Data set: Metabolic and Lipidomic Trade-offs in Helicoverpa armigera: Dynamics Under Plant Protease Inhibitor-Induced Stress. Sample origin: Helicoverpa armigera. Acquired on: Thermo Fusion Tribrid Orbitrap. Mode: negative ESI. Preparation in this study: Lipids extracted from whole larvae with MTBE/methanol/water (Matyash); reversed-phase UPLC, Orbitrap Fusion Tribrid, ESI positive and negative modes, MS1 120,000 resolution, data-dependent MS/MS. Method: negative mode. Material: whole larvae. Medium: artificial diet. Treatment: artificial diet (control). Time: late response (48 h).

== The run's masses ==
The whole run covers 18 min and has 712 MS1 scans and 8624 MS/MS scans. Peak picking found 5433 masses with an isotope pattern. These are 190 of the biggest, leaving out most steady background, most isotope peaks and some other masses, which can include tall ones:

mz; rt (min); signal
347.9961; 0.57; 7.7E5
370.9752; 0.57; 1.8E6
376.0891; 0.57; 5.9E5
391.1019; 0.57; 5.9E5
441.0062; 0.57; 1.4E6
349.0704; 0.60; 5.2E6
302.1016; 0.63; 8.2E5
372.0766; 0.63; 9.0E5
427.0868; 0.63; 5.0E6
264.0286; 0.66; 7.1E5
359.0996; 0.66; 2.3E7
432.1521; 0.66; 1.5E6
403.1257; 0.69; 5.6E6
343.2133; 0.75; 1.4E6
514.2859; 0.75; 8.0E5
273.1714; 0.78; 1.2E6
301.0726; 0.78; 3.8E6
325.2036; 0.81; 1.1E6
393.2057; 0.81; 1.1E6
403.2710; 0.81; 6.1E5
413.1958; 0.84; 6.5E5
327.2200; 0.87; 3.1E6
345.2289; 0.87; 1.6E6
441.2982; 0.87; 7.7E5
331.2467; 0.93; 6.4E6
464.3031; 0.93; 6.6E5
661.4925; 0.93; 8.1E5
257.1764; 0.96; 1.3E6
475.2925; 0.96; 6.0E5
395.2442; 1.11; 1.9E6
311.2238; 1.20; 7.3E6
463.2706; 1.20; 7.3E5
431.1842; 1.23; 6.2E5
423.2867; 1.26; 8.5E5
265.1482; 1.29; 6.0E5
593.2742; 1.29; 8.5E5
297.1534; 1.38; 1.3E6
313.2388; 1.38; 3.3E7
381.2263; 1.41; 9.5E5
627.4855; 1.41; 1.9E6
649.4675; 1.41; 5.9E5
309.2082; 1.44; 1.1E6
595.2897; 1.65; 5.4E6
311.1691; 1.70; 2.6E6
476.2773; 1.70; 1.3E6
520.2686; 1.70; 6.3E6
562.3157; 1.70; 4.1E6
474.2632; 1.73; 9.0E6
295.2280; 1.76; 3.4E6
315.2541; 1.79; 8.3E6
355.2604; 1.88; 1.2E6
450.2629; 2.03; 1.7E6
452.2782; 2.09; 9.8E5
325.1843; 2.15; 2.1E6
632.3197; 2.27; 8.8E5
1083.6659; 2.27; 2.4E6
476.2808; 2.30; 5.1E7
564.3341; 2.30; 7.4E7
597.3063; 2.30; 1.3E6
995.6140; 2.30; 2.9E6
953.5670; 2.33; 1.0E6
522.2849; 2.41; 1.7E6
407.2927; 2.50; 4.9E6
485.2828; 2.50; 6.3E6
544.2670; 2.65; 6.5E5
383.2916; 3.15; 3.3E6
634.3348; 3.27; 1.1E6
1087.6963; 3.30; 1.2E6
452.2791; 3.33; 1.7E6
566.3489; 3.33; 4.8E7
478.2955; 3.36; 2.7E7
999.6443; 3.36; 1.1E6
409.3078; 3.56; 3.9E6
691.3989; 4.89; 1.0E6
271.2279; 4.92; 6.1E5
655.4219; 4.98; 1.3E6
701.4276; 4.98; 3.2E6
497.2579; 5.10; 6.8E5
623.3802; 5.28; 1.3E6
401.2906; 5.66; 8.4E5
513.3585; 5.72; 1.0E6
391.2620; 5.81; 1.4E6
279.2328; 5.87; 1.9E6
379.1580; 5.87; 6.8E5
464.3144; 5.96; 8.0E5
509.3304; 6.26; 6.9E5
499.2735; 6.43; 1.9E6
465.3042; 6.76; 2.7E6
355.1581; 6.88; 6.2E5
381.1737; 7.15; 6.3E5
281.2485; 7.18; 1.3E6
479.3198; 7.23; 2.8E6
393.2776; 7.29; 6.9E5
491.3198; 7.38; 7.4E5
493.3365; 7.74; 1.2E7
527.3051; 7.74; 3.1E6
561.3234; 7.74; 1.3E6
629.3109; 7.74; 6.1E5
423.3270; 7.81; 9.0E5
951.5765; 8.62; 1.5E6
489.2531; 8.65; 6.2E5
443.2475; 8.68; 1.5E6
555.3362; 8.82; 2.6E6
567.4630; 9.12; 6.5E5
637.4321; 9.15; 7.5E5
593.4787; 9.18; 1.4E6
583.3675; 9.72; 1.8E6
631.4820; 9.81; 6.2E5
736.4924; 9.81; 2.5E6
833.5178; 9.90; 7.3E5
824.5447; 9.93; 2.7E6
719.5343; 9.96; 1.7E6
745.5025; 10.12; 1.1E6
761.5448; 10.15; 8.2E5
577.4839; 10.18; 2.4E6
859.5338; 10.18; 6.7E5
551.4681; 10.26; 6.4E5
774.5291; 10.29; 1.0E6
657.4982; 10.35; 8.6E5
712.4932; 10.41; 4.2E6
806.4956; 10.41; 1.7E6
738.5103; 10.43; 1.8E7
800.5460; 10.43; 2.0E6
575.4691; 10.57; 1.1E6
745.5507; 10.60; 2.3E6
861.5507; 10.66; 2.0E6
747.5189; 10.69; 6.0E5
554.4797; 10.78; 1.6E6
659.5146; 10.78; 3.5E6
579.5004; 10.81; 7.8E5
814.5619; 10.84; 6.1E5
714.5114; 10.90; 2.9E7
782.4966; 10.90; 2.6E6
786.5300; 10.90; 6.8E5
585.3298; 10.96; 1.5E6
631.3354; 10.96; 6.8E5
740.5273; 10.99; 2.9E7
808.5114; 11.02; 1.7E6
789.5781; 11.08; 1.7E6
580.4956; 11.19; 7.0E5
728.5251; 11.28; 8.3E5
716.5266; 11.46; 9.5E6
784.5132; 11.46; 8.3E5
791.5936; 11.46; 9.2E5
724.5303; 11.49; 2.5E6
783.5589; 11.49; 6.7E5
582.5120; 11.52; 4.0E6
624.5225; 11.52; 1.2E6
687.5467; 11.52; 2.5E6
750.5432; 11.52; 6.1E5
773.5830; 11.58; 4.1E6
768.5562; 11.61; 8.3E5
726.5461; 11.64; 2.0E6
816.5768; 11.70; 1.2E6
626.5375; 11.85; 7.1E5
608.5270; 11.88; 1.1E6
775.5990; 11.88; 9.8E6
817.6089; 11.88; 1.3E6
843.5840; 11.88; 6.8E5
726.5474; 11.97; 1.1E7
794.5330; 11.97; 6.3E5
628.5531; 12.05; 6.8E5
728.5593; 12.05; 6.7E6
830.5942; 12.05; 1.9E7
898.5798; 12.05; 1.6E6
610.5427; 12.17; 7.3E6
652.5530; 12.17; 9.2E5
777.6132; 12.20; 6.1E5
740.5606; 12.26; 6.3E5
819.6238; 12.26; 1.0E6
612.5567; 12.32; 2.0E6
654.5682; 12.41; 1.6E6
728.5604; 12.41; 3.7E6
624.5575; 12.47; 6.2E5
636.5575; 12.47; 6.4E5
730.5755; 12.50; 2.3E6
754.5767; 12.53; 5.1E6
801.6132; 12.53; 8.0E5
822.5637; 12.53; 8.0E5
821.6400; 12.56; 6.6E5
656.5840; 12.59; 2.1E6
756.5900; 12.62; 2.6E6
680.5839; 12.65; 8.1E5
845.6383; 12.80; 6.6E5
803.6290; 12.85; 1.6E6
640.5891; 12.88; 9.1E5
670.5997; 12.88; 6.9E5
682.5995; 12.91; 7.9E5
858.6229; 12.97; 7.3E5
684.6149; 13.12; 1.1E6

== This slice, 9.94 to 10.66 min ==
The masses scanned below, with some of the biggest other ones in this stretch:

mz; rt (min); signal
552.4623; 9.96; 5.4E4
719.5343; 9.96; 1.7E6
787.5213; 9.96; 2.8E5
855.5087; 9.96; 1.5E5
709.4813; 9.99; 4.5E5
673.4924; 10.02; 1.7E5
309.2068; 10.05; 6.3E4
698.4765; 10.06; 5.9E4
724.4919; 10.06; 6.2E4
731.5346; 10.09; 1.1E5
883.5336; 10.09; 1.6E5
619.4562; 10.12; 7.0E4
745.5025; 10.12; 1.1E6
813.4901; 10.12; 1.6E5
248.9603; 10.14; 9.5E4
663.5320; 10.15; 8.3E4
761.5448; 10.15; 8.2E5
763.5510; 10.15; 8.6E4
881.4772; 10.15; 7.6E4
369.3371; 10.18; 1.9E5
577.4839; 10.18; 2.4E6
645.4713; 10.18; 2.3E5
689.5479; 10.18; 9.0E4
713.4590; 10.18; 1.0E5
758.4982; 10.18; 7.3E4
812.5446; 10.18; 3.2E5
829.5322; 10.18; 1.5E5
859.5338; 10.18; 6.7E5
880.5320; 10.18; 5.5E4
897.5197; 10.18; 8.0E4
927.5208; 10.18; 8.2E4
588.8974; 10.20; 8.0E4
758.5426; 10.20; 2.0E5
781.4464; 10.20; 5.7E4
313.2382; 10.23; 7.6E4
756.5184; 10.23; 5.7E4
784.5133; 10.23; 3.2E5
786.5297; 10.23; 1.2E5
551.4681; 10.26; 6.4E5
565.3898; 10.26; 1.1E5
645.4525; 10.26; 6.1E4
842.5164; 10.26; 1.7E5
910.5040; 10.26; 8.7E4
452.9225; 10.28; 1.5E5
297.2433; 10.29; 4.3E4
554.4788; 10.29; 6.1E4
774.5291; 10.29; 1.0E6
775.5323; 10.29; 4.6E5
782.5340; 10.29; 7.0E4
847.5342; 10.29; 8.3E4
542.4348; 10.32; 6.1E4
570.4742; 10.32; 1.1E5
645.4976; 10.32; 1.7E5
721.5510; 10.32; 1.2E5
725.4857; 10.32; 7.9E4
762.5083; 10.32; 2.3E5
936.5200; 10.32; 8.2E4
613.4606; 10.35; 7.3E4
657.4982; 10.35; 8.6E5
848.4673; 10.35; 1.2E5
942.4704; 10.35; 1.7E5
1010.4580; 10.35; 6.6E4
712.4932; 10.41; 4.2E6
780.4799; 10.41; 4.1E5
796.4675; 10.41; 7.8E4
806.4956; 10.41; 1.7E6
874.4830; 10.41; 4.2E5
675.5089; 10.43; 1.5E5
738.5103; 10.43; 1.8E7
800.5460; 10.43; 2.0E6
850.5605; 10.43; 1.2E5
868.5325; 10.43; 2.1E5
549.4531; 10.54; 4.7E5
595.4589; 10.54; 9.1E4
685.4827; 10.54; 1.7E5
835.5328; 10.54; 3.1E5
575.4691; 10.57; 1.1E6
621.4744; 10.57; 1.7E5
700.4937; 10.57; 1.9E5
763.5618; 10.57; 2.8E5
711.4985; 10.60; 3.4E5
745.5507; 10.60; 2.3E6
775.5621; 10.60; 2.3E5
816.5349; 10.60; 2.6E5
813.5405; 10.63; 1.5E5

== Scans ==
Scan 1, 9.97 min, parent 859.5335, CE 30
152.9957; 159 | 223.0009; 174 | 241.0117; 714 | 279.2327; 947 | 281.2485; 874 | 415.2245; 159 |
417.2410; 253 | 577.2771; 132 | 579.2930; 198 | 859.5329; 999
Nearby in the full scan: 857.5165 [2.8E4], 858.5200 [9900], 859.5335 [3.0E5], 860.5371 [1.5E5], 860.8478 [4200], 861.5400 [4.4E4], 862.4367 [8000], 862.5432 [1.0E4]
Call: Fragments are those of a phosphatidylinositol. Mass fits PI 18:1_18:2, C45H81O13P, as [M-H]-.
Peak formulas, by exact mass: m/z 859.5329 C45H80O13P- precursor; m/z 579.2930 C27H48O11P-; m/z 577.2771 C27H46O11P-; m/z 415.2245 C21H36O6P-; m/z 281.2485 C18H33O2-; m/z 279.2327 C18H31O2-; m/z 241.0117 C6H10O8P-; m/z 223.0009 C6H8O7P-; m/z 152.9957 C3H6O5P-

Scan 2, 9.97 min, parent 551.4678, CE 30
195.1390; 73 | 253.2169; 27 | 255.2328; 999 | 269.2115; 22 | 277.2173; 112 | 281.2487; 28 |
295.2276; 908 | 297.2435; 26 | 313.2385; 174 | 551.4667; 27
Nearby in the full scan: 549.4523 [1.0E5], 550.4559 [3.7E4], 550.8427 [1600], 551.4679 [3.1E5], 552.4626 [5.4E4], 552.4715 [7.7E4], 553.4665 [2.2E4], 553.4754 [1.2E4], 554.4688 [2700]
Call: The ion is C34H63O5-. Estimated probability 1.00. Likely class: Fatty Acyls.
Peak formulas, by exact mass: m/z 551.4667 C34H63O5- precursor; m/z 313.2385 C18H33O4-; m/z 295.2276 C18H31O3-; m/z 277.2173 C18H29O2-; m/z 255.2328 C16H31O2-; m/z 195.1390 C12H19O2-

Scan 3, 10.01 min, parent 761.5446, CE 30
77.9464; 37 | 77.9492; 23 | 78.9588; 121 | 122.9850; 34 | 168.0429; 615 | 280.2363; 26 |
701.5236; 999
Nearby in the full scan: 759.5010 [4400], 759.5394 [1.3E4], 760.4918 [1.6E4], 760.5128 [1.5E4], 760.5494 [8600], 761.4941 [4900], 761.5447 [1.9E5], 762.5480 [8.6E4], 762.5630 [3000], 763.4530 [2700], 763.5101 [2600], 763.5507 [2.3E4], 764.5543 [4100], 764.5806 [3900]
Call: C40H78N2O9P-; most likely C39H77N2O7P as [M+HCOO]-. No structure assigned. Estimated probability 0.97. Likely class: Sphingolipids.
Peak formulas, by exact mass: m/z 701.5236 C38H74N2O7P- (loss of C2H4O2); m/z 168.0429 C4H11NO4P-; m/z 78.9588 O3P-

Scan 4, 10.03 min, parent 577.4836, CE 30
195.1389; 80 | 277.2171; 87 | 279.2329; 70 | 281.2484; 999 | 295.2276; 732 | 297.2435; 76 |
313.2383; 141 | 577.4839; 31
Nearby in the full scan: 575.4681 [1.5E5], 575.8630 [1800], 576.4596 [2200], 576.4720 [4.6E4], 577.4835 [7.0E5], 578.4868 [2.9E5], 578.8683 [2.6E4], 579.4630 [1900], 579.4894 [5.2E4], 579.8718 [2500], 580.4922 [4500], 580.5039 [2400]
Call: The ion is C36H65O5-. Estimated probability 1.00. Likely class: Fatty Acyls.
Peak formulas, by exact mass: m/z 577.4839 C36H65O5- precursor; m/z 313.2383 C18H33O4-; m/z 297.2435 C18H33O3-; m/z 295.2276 C18H31O3-; m/z 281.2484 C18H33O2-; m/z 279.2329 C18H31O2-; m/z 277.2171 C18H29O2-; m/z 195.1389 C12H19O2-

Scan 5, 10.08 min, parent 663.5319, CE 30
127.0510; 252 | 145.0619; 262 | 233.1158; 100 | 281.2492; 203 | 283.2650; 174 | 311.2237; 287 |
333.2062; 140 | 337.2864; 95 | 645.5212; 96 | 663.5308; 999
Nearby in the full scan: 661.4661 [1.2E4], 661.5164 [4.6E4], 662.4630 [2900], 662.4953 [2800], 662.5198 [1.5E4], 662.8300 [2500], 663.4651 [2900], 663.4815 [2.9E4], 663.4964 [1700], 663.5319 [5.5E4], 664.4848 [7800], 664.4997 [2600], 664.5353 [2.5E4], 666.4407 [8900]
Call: C39H71N2O6-; most likely C39H72N2O6 as [M-H]-. No structure assigned. Estimated probability 0.90. Likely class: Carboxylic acids and derivatives.
Chance of each structure for C39H72N2O6 [M-H]-: CCCCCCCCC=CCCCCCCCC(=O)OC(CCCCCCCC)CCCCCCC(=O)NC(CCC(N)=O)C(=O)O (in silico) 7%; CCCCCCCCC=CCCCCCCCC(=O)OCCCCCCCCCCCCCCCC(=O)NC(CCC(N)=O)C(=O)O (in silico) 5%; CCCCCCCCC=CCCCCCCCC(=O)OC(CCCCCCCCC)CCCCCC(=O)NC(CCC(N)=O)C(=O)O (in silico) 4%; something else 84%
Peak formulas, by exact mass: m/z 663.5308 C39H71N2O6- precursor; m/z 645.5212 C39H69N2O5- (loss of H2O); m/z 337.2864 C20H37N2O2-; m/z 333.2062 C20H29O4-; m/z 311.2237 C18H31O4-; m/z 283.2650 C18H35O2-; m/z 281.2492 C18H33O2-; m/z 145.0619 C5H9N2O3-; m/z 127.0510 C5H7N2O2-

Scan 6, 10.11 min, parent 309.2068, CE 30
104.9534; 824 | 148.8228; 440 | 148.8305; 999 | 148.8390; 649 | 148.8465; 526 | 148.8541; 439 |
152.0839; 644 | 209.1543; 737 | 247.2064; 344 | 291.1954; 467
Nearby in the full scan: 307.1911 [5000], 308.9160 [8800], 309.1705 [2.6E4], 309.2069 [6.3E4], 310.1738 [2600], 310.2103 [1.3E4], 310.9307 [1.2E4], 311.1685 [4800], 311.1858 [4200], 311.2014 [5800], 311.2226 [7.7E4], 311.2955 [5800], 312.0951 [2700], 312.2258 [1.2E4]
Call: The ion is C18H29O4-. Some main peaks are unassigned, so the spectrum may be mixed.

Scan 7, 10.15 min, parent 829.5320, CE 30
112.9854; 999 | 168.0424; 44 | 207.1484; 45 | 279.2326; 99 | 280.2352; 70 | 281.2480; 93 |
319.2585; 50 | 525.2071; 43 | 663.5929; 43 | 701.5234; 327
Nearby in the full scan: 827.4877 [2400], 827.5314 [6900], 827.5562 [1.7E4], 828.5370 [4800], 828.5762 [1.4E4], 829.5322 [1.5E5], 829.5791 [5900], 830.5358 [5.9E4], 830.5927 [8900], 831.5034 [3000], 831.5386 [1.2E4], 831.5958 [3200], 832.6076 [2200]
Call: Appears at about the same time as scan 3, and together they fit one molecule, C39H77N2O7P, as [M+HCOO]- there and [M+HCOO+HCOONa]- here. The ion is then C41H79N2NaO11P-.
Peak formulas, by exact mass: m/z 319.2585 C16H35N2O4-; m/z 281.2480 C18H33O2-; m/z 279.2326 C18H31O2-; m/z 207.1484 C10H20N2NaO-; m/z 112.9854 C2H2NaO4-

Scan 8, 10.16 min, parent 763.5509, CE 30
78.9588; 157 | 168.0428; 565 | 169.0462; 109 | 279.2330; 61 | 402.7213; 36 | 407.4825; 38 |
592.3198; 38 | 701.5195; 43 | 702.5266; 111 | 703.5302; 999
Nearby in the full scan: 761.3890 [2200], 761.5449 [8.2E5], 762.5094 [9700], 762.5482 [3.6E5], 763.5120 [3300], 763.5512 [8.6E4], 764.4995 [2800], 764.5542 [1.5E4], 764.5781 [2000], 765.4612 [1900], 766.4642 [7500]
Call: Tentatively the lipid SM 34:2;O3 (C39H77N2O7P, [M+HCOO]-). The selected precursor is its M+2 isotope peak. Estimated probability 0.70.

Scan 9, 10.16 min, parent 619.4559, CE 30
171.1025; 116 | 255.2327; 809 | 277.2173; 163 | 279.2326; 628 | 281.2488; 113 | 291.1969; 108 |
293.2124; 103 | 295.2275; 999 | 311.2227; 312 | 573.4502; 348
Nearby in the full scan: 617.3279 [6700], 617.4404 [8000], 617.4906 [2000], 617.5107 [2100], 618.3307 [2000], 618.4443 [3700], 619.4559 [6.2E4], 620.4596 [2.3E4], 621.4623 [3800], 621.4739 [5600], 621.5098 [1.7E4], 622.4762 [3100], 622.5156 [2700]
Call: Best ion formula, uncertain: C37H63O7-. This ion alone may not settle the call. Estimated probability 0.75.
Peak formulas, by exact mass: m/z 573.4502 C36H61O5- (loss of CH2O2); m/z 311.2227 C18H31O4-; m/z 295.2275 C18H31O3-; m/z 293.2124 C18H29O3-; m/z 291.1969 C18H27O3-; m/z 281.2488 C18H33O2-; m/z 279.2326 C18H31O2-; m/z 277.2173 C18H29O2-; m/z 255.2327 C16H31O2-; m/z 171.1025 C9H15O3-

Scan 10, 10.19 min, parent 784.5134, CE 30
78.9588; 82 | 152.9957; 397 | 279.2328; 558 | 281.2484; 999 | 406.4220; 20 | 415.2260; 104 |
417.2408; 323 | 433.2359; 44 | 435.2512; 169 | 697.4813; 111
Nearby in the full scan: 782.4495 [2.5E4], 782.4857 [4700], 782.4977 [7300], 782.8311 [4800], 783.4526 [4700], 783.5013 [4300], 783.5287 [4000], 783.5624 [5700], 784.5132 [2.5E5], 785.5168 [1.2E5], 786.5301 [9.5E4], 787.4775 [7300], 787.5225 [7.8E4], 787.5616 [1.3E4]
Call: Lipid: PS 18:1_18:2 (C42H76NO10P, [M-H]-). Double-bond positions are not determined.
Peak formulas, by exact mass: m/z 697.4813 C39H70O8P- (loss of C3H5NO2); m/z 435.2512 C21H40O7P-; m/z 433.2359 C21H38O7P-; m/z 281.2484 C18H33O2-; m/z 279.2328 C18H31O2-; m/z 152.9957 C3H6O5P-; m/z 78.9588 O3P-

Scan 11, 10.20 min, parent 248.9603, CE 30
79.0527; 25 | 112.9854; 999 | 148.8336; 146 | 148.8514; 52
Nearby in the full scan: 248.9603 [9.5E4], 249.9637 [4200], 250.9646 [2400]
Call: Likely inorganic or metal-containing ion. Estimated probability 0.80.

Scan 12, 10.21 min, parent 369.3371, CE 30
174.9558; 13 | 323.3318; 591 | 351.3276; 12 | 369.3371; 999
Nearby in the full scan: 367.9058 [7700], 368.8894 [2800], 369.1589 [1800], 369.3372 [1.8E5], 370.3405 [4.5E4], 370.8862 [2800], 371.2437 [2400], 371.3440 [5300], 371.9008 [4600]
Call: The ion is C23H45O3-. Estimated probability 1.00. Likely class: Fatty Acyls.
Peak formulas, by exact mass: m/z 369.3371 C23H45O3- precursor; m/z 323.3318 C22H43O- (loss of CH2O2)

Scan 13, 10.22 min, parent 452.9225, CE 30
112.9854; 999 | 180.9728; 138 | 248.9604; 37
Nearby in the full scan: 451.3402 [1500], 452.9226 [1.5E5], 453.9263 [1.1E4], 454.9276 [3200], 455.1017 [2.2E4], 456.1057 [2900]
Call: Likely inorganic or metal-containing ion. Estimated probability 0.80.

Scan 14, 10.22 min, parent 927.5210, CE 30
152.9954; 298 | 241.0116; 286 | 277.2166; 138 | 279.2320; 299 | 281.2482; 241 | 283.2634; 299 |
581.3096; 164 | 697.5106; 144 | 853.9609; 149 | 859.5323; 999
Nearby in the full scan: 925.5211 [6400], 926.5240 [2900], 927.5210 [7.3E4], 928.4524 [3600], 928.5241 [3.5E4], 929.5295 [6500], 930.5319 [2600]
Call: This mass peaks at the same time as that of scan 1, and the two masses fit one molecule, C45H81O13P, as [M-H]- there and [M-H+HCOONa]- here. Tentatively the lipid PI 36:3 (C45H81O13P, [M-H+HCOONa]-). This ion alone may not settle the call. Estimated probability 0.50.
Peak formulas, by exact mass: m/z 283.2634 C18H35O2-; m/z 281.2482 C18H33O2-

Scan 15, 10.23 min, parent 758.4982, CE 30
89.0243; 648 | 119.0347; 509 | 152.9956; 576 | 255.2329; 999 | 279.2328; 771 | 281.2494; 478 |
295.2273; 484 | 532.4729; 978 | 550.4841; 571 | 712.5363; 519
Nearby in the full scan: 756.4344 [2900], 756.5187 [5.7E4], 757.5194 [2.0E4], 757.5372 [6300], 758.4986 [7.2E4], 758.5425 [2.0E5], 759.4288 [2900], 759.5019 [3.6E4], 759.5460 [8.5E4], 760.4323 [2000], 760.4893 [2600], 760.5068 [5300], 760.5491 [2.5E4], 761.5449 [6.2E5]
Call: The ion is C40H73NO10P-. Estimated probability 0.99. Likely class: Glycerophospholipids.
Peak formulas, by exact mass: m/z 550.4841 C34H64NO4-; m/z 532.4729 C34H62NO3-; m/z 295.2273 C18H31O3-; m/z 281.2494 C18H33O2-; m/z 279.2328 C18H31O2-; m/z 255.2329 C16H31O2-; m/z 152.9956 C3H6O5P-; m/z 119.0347 C4H7O4-; m/z 89.0243 C3H5O3-

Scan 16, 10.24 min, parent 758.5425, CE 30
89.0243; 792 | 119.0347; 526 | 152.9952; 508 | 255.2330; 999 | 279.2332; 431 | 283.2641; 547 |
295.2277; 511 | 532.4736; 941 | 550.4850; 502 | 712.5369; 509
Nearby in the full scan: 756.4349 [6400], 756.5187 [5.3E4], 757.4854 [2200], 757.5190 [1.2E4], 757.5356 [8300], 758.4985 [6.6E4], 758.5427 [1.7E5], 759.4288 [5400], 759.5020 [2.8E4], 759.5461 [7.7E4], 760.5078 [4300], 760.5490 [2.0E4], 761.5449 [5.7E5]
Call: The ion is C41H76NO11-. Estimated probability 0.92.
Peak formulas, by exact mass: m/z 712.5369 C40H74NO9- (loss of CH2O2); m/z 550.4850 C34H64NO4-; m/z 532.4736 C34H62NO3-; m/z 295.2277 C18H31O3-; m/z 283.2641 C18H35O2-; m/z 279.2332 C18H31O2-; m/z 255.2330 C16H31O2-; m/z 119.0347 C4H7O4-; m/z 89.0243 C3H5O3-

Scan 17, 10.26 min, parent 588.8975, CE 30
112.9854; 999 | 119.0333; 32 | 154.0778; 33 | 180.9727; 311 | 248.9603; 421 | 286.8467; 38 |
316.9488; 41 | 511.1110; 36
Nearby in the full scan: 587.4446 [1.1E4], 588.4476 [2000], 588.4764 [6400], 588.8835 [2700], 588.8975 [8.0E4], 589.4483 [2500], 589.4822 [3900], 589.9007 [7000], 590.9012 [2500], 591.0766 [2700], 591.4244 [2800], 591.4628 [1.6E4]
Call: Likely inorganic or metal-containing ion. Estimated probability 0.80.

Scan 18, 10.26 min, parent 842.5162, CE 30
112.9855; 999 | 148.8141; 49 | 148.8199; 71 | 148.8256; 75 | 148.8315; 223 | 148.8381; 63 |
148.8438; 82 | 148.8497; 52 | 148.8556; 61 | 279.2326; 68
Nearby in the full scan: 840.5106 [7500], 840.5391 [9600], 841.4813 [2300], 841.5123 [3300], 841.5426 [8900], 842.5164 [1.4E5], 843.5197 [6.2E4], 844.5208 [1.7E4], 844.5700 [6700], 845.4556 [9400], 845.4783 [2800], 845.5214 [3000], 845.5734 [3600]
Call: Best ion formula, uncertain: C42H78NNaO12P-. This ion alone may not settle the call. Estimated probability 0.90.
Peak formulas, by exact mass: m/z 279.2326 C18H31O2-; m/z 112.9855 C2H2NaO4-

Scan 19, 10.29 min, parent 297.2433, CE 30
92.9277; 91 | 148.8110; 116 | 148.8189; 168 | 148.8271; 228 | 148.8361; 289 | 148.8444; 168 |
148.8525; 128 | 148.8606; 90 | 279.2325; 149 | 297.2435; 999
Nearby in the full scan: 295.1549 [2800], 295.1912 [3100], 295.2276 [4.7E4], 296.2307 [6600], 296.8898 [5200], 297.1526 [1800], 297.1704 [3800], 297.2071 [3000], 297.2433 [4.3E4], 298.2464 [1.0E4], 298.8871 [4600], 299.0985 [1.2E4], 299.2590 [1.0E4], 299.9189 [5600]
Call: The ion is C18H33O3-. Possibly formed in the source.

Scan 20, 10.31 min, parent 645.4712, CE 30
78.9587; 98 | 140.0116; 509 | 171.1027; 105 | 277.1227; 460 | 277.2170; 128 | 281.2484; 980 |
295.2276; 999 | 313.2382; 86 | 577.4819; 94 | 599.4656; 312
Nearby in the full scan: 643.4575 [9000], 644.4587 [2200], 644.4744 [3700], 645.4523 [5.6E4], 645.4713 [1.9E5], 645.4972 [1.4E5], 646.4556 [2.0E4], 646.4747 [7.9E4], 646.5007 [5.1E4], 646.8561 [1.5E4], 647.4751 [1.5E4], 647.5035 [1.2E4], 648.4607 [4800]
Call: The ion is C37H66NaO7-. Estimated probability 0.98. Likely class: Fatty Acyls. This ion alone may not settle the call.
Peak formulas, by exact mass: m/z 599.4656 C36H64NaO5- (loss of CH2O2); m/z 313.2382 C18H33O4-; m/z 295.2276 C18H31O3-; m/z 281.2484 C18H33O2-; m/z 277.2170 C18H29O2-; m/z 171.1027 C9H15O3-; m/z 140.0116 C6H4O4-•

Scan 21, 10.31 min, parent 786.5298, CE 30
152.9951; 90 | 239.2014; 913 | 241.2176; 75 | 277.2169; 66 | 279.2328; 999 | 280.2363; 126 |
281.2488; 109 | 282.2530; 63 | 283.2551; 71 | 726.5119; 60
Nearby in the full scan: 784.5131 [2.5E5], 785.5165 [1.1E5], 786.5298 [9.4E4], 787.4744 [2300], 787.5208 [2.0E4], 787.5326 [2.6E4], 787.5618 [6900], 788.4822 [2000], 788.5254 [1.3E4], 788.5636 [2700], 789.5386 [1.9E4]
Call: [M+HCOO]- of PC 15:1_18:2, C41H76NO8P (rule-based lipid annotation).
Peak formulas, by exact mass: m/z 281.2488 C18H33O2-; m/z 279.2328 C18H31O2-; m/z 277.2169 C18H29O2-; m/z 241.2176 C15H29O2-; m/z 239.2014 C15H27O2-; m/z 152.9951 C3H6O5P-

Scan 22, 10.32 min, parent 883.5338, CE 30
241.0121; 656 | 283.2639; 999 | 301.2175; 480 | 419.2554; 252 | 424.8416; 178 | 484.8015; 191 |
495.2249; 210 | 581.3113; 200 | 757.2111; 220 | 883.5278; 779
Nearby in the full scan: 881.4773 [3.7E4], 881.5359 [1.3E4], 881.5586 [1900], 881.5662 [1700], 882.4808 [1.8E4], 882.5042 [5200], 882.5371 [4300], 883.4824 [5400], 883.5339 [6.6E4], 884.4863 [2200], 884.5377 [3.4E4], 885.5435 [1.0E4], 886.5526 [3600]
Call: The fragments point to phosphatidylinositol: PI 18:0_20:5, C47H81O13P, [M-H]-.
Peak formulas, by exact mass: m/z 883.5278 C47H80O13P- precursor; m/z 581.3113 C27H50O11P-; m/z 495.2249 C25H35O10-; m/z 419.2554 C21H40O6P-; m/z 301.2175 C20H29O2-; m/z 283.2639 C18H35O2-; m/z 241.0121 C6H10O8P-

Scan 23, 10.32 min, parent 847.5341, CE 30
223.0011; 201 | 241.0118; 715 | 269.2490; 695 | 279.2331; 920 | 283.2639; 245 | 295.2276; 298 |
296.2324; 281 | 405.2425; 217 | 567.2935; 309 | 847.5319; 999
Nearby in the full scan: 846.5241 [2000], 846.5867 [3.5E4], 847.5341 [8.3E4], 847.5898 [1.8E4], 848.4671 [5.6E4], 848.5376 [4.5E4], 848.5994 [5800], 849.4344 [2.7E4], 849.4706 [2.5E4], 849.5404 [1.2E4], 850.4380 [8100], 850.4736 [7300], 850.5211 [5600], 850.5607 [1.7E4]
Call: Level 3: PI 17:0_18:2 | C44H81O13P | [M-H]-.
Peak formulas, by exact mass: m/z 847.5319 C44H80O13P- precursor; m/z 567.2935 C26H48O11P-; m/z 295.2276 C18H31O3-; m/z 283.2639 C18H35O2-; m/z 279.2331 C18H31O2-; m/z 269.2490 C17H33O2-; m/z 241.0118 C6H10O8P-; m/z 223.0011 C6H8O7P-

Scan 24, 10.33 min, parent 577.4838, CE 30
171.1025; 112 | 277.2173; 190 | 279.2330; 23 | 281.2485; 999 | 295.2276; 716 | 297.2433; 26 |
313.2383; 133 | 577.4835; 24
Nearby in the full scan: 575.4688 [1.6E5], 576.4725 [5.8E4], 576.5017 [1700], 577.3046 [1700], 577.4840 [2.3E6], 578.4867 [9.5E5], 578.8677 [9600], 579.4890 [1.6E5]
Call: The ion is C36H65O5-. Estimated probability 1.00. Likely class: Fatty Acyls.
Peak formulas, by exact mass: m/z 577.4835 C36H65O5- precursor; m/z 313.2383 C18H33O4-; m/z 295.2276 C18H31O3-; m/z 281.2485 C18H33O2-; m/z 277.2173 C18H29O2-; m/z 171.1025 C9H15O3-

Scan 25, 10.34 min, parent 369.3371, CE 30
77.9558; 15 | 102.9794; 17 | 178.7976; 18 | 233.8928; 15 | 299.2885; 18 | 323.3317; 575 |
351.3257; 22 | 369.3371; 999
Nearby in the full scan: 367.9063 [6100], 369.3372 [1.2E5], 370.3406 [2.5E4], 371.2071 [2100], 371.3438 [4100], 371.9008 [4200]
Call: The ion is C23H45O3-. Estimated probability 0.99. Likely class: Fatty Acyls.
Peak formulas, by exact mass: m/z 369.3371 C23H45O3- precursor; m/z 323.3317 C22H43O- (loss of CH2O2)

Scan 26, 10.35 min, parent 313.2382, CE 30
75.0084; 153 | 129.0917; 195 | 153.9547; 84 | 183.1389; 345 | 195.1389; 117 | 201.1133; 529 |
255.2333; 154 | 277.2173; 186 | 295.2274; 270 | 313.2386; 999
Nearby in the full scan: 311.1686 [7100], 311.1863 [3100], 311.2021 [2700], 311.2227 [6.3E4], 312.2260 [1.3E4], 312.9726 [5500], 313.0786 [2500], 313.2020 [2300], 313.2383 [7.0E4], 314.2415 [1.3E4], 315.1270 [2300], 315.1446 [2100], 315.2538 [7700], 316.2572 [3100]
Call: The ion is C18H33O4-. Estimated probability 1.00. Likely class: Fatty Acyls.
Peak formulas, by exact mass: m/z 313.2386 C18H33O4- precursor; m/z 295.2274 C18H31O3- (loss of H2O); m/z 277.2173 C18H29O2- (loss of 2 H2O); m/z 255.2333 C16H31O2- (loss of C2H2O2); m/z 201.1133 C10H17O4-; m/z 195.1389 C12H19O2-; m/z 183.1389 C11H19O2-; m/z 129.0917 C7H13O2-; m/z 75.0084 C2H3O3-

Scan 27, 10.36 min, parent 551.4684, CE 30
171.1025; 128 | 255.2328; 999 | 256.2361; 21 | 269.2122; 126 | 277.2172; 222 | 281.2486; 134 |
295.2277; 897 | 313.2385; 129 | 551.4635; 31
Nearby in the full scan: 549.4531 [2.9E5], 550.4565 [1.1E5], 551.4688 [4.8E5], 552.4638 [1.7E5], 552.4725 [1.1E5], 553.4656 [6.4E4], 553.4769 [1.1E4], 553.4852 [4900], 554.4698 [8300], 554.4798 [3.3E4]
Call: The ion is C34H63O5-. Estimated probability 1.00. Likely class: Fatty Acyls.
Peak formulas, by exact mass: m/z 551.4635 C34H63O5- precursor; m/z 313.2385 C18H33O4-; m/z 295.2277 C18H31O3-; m/z 281.2486 C18H33O2-; m/z 277.2172 C18H29O2-; m/z 269.2122 C16H29O3-; m/z 255.2328 C16H31O2-; m/z 171.1025 C9H15O3-

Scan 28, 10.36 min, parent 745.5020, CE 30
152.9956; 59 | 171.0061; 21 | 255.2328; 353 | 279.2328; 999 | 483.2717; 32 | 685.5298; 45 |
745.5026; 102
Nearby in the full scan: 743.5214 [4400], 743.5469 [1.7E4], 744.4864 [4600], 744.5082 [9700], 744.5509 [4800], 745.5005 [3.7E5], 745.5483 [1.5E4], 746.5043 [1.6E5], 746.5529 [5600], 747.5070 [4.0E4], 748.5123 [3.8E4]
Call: The fragments point to phosphatidylglycerol (or its isomer BMP): PG 16:0_18:2, C40H75O10P, [M-H]-. Chain lengths come from the fragments; sn-positions and double-bond positions are open.
Peak formulas, by exact mass: m/z 745.5026 C40H74O10P- precursor; m/z 279.2328 C18H31O2-; m/z 255.2328 C16H31O2-; m/z 152.9956 C3H6O5P-

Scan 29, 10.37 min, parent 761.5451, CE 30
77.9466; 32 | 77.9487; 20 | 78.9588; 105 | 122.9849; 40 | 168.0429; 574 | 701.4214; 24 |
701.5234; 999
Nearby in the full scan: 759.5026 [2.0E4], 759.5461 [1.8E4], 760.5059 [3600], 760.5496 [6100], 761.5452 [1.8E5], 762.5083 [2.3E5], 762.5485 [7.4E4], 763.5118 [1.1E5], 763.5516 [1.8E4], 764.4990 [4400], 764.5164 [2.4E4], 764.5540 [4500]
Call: C40H78N2O9P-; most likely C39H77N2O7P as [M+HCOO]-. No structure assigned. Estimated probability 0.97. Likely class: Sphingolipids.
Peak formulas, by exact mass: m/z 701.5234 C38H74N2O7P- (loss of C2H4O2); m/z 168.0429 C4H11NO4P-; m/z 78.9588 O3P-

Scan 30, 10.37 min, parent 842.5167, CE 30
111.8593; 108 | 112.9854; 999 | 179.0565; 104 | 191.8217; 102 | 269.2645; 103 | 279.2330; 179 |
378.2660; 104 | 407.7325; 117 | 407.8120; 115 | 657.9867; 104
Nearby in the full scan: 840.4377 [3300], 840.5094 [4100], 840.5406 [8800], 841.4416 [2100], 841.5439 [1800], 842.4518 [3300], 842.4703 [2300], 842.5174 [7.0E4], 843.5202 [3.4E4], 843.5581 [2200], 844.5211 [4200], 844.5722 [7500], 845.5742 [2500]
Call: The ion is C42H78NNaO12P-. This ion alone may not settle the call. Estimated probability 0.93.
Peak formulas, by exact mass: m/z 378.2660 C22H36NO4-; m/z 279.2330 C18H31O2-; m/z 179.0565 C6H11O6-; m/z 112.9854 C2H2NaO4-

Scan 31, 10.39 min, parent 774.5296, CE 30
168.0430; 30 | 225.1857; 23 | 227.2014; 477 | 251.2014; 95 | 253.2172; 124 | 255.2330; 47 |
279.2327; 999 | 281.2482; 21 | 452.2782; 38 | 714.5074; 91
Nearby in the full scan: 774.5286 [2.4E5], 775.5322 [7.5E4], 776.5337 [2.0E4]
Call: The fragments point to phosphatidylcholine: PC 14:0_18:2, C40H76NO8P, [M+HCOO]-.
Peak formulas, by exact mass: m/z 714.5074 C39H73NO8P- (loss of C2H4O2); m/z 279.2327 C18H31O2-; m/z 255.2330 C16H31O2-; m/z 253.2172 C16H29O2-; m/z 251.2014 C16H27O2-; m/z 227.2014 C14H27O2-

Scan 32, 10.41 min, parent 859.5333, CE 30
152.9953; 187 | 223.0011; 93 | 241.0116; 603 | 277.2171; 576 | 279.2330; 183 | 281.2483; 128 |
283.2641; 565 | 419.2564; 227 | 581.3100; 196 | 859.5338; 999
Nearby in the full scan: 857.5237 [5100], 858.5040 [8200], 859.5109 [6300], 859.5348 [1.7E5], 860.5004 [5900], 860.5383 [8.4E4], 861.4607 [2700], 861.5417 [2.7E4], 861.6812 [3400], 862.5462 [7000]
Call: PI 18:0_18:3, C45H81O13P, [M-H]-; phosphatidylinositol by its class-specific fragments.
Peak formulas, by exact mass: m/z 859.5338 C45H80O13P- precursor; m/z 581.3100 C27H50O11P-; m/z 283.2641 C18H35O2-; m/z 281.2483 C18H33O2-; m/z 279.2330 C18H31O2-; m/z 277.2171 C18H29O2-; m/z 241.0116 C6H10O8P-; m/z 223.0011 C6H8O7P-; m/z 152.9953 C3H6O5P-

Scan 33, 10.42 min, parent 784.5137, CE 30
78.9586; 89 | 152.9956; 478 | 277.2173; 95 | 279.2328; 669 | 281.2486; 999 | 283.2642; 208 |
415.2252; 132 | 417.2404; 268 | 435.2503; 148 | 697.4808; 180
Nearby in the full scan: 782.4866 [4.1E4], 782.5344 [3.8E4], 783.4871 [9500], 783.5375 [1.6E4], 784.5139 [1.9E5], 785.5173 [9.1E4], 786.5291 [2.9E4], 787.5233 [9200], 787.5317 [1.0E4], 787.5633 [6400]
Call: phosphatidylserine; PS 18:1_18:2; C42H76NO10P; [M-H]-.
Peak formulas, by exact mass: m/z 697.4808 C39H70O8P- (loss of C3H5NO2); m/z 435.2503 C21H40O7P-; m/z 417.2404 C21H38O6P-; m/z 283.2642 C18H35O2-; m/z 281.2486 C18H33O2-; m/z 279.2328 C18H31O2-; m/z 277.2173 C18H29O2-; m/z 152.9956 C3H6O5P-; m/z 78.9586 O3P-

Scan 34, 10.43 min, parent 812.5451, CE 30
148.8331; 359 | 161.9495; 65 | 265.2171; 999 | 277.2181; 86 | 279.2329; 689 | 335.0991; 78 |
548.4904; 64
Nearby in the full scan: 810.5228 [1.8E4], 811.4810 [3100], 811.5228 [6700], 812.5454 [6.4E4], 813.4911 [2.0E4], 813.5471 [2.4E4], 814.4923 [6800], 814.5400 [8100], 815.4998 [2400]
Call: C44H79NO10P-; most likely C43H78NO8P as [M+HCOO]-. No structure assigned. Estimated probability 0.91. Likely class: Glycerophospholipids.
Peak formulas, by exact mass: m/z 548.4904 C31H66NO6-; m/z 279.2329 C18H31O2-; m/z 277.2181 C18H29O2-; m/z 265.2171 C17H29O2-

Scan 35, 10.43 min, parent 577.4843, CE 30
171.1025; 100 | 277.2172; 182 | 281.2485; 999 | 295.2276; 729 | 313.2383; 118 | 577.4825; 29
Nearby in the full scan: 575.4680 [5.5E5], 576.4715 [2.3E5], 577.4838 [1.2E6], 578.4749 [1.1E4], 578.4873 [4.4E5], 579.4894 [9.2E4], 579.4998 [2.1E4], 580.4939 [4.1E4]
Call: The ion is C36H65O5-. Estimated probability 1.00. Likely class: Fatty Acyls.
Peak formulas, by exact mass: m/z 577.4825 C36H65O5- precursor; m/z 313.2383 C18H33O4-; m/z 295.2276 C18H31O3-; m/z 281.2485 C18H33O2-; m/z 277.2172 C18H29O2-; m/z 171.1025 C9H15O3-

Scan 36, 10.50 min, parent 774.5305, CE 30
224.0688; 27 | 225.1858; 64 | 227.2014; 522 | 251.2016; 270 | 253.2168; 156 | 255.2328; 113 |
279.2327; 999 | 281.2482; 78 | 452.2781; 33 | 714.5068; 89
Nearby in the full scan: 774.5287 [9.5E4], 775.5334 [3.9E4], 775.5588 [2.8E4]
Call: PC 14:0_18:2, C40H76NO8P, [M+HCOO]-; phosphatidylcholine by its class-specific fragments. Double-bond positions are not determined.
Peak formulas, by exact mass: m/z 714.5068 C39H73NO8P- (loss of C2H4O2); m/z 281.2482 C18H33O2-; m/z 279.2327 C18H31O2-; m/z 255.2328 C16H31O2-; m/z 253.2168 C16H29O2-; m/z 251.2016 C16H27O2-; m/z 227.2014 C14H27O2-; m/z 225.1858 C14H25O2-

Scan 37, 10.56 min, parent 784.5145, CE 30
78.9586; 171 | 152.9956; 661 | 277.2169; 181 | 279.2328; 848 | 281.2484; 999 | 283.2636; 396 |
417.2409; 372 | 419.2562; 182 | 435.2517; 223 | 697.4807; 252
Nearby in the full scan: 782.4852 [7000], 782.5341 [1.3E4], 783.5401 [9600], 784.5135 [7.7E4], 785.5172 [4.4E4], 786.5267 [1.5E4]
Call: PS 18:1_18:2, C42H76NO10P, [M-H]-; phosphatidylserine by its class-specific fragments.
Peak formulas, by exact mass: m/z 697.4807 C39H70O8P- (loss of C3H5NO2); m/z 435.2517 C21H40O7P-; m/z 283.2636 C18H35O2-; m/z 281.2484 C18H33O2-; m/z 279.2328 C18H31O2-; m/z 277.2169 C18H29O2-; m/z 152.9956 C3H6O5P-; m/z 78.9586 O3P-

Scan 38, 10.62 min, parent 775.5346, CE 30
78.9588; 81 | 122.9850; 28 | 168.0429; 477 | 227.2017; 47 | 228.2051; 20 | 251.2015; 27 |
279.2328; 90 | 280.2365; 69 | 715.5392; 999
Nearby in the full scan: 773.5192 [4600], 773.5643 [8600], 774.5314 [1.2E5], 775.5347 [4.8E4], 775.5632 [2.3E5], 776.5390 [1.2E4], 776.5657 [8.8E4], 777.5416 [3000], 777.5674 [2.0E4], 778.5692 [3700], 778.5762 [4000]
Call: The ion is C41H77NO10P-. The selected precursor is its M+1 isotope peak. The spectrum may be mixed.

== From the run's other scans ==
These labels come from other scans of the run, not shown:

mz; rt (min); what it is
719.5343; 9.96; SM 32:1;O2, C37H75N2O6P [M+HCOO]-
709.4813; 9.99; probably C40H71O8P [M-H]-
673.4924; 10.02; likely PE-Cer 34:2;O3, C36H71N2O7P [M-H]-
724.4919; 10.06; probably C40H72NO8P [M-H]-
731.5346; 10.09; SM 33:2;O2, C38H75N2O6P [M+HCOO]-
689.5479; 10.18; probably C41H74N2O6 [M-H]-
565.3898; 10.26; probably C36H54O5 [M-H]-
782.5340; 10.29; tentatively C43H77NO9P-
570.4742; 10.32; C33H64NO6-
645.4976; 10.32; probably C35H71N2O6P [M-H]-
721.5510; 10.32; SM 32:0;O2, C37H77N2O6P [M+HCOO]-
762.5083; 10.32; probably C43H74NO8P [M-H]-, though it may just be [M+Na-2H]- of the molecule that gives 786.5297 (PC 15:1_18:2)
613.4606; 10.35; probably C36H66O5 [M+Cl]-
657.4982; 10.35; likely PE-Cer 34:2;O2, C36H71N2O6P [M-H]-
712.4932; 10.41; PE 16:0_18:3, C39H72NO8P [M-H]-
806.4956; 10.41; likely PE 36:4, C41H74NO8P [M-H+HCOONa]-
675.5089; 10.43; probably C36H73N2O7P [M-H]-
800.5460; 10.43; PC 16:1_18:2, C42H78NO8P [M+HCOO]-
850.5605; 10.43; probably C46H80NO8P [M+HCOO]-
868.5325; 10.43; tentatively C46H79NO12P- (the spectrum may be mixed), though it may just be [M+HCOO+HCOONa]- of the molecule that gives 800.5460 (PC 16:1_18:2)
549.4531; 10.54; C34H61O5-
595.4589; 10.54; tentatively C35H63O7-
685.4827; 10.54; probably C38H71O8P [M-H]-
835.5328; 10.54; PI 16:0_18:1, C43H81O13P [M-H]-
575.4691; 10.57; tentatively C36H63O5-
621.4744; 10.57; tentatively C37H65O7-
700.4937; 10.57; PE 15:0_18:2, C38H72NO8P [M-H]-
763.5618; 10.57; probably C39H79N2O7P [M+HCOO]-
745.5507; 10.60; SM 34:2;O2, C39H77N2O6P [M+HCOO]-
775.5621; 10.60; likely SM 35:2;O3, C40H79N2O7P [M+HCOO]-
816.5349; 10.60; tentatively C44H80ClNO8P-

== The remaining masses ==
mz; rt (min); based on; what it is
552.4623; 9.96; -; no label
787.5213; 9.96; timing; probably [M+HCOO+HCOONa]- of the molecule that gives 719.5343 (SM 32:1;O2)
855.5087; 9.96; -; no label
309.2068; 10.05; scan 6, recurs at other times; probably C18H29O4- (the spectrum may be mixed) (perhaps background, or a peak's tail)
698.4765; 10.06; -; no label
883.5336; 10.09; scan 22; PI 18:0_20:5, C47H81O13P [M-H]-
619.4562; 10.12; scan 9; tentatively C37H63O7-
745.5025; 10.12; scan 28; PG 16:0_18:2 or its isomer BMP, C40H75O10P [M-H]-
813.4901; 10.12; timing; probably [M-H+HCOONa]- of the molecule that gives 745.5025 (PG 16:0_18:2 or its isomer BMP)
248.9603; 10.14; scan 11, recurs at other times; probably an inorganic or metal-containing ion (perhaps background, or a peak's tail)
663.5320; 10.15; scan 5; probably C39H72N2O6 [M-H]-
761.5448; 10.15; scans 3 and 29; probably C39H77N2O7P [M+HCOO]-
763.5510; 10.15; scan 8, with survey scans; probably an isotope peak of 761.5448
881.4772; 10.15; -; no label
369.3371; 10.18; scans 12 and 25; C23H45O3-
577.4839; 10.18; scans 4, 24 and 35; C36H65O5-
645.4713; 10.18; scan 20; probably C37H66NaO7-
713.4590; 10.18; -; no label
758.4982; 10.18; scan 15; C40H73NO10P-
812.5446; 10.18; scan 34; probably C43H78NO8P [M+HCOO]-
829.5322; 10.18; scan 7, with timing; probably [M+HCOO+HCOONa]- of the molecule that gives 761.5448 (C39H77N2O7P)
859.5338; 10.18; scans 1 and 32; PI 18:1_18:2, C45H81O13P [M-H]-
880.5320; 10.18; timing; probably [M+HCOO+HCOONa]- of the molecule that gives 812.5446 (C43H78NO8P)
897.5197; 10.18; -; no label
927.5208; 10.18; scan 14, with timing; probably [M-H+HCOONa]- of the molecule that gives 859.5338 (PI 18:1_18:2)
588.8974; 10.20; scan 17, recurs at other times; probably an inorganic or metal-containing ion (perhaps background, or a peak's tail)
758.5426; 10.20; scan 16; C41H76NO11-
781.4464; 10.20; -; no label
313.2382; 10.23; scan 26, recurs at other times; C18H33O4- (perhaps background, or a peak's tail)
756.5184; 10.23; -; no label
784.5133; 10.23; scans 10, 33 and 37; PS 18:1_18:2, C42H76NO10P [M-H]-
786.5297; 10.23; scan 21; PC 15:1_18:2, C41H76NO8P [M+HCOO]-
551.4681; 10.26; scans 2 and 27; C34H63O5-
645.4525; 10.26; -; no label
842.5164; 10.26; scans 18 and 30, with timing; probably [M+HCOO+HCOONa]- of the molecule that gives 774.5291 (PC 14:0_18:2)
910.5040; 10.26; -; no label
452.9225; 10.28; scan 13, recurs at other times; probably an inorganic or metal-containing ion (perhaps background, or a peak's tail)
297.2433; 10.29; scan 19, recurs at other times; probably C18H33O3- (perhaps background, or a peak's tail)
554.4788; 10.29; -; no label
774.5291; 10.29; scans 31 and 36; PC 14:0_18:2, C40H76NO8P [M+HCOO]-
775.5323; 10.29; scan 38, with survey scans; probably an isotope peak of 774.5291
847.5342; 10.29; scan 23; PI 17:0_18:2, C44H81O13P [M-H]-
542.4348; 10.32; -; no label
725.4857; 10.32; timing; probably [M-H+HCOONa]- of the molecule that gives 657.4982 (likely PE-Cer 34:2;O2)
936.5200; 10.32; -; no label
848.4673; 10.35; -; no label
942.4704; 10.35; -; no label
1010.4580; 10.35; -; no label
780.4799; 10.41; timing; probably [M-H+HCOONa]- of the molecule that gives 712.4932 (PE 16:0_18:3)
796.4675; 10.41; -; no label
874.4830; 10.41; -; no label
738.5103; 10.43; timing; probably [M-H]- of the molecule that gives 806.4956 (likely PE 36:4)
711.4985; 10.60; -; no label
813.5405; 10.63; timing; probably [M+HCOO+HCOONa]- of the molecule that gives 745.5507 (SM 34:2;O2)

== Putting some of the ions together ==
- At 9.96 min, 2 masses probably come from one molecule, SM 32:1;O2 (C37H75N2O6P): 719.5343 [M+HCOO]- and 787.5213 [M+HCOO+HCOONa]-.
- At 10.12 min, 2 masses probably come from one molecule, PG 16:0_18:2 or its isomer BMP (C40H75O10P): 745.5025 [M-H]- and 813.4901 [M-H+HCOONa]-.
- At 10.15 min, 2 masses probably come from one molecule, C39H77N2O7P: 761.5448 [M+HCOO]- and 829.5322 [M+HCOO+HCOONa]-.
- At 10.18 min, 2 masses probably come from one molecule, PI 18:1_18:2 (C45H81O13P): 859.5338 [M-H]- and 927.5208 [M-H+HCOONa]-.
- At 10.18 min, 2 masses probably come from one molecule, C43H78NO8P: 812.5446 [M+HCOO]- and 880.5320 [M+HCOO+HCOONa]-.
- At 10.29 min, 2 masses probably come from one molecule, PC 14:0_18:2 (C40H76NO8P): 774.5291 [M+HCOO]- and 842.5164 [M+HCOO+HCOONa]-.
- At 10.35 min, 2 masses probably come from one molecule, likely PE-Cer 34:2;O2 (C36H71N2O6P): 657.4982 [M-H]- and 725.4857 [M-H+HCOONa]-.
- At 10.41 min, 2 masses probably come from one molecule, PE 16:0_18:3 (C39H72NO8P): 712.4932 [M-H]- and 780.4799 [M-H+HCOONa]-.
- At 10.41 min, 2 masses probably come from one molecule, likely PE 36:4 (C41H74NO8P): 806.4956 [M-H+HCOONa]- and 738.5103 [M-H]-.
- At 10.60 min, 2 masses probably come from one molecule, SM 34:2;O2 (C39H77N2O6P): 745.5507 [M+HCOO]- and 813.5405 [M+HCOO+HCOONa]-.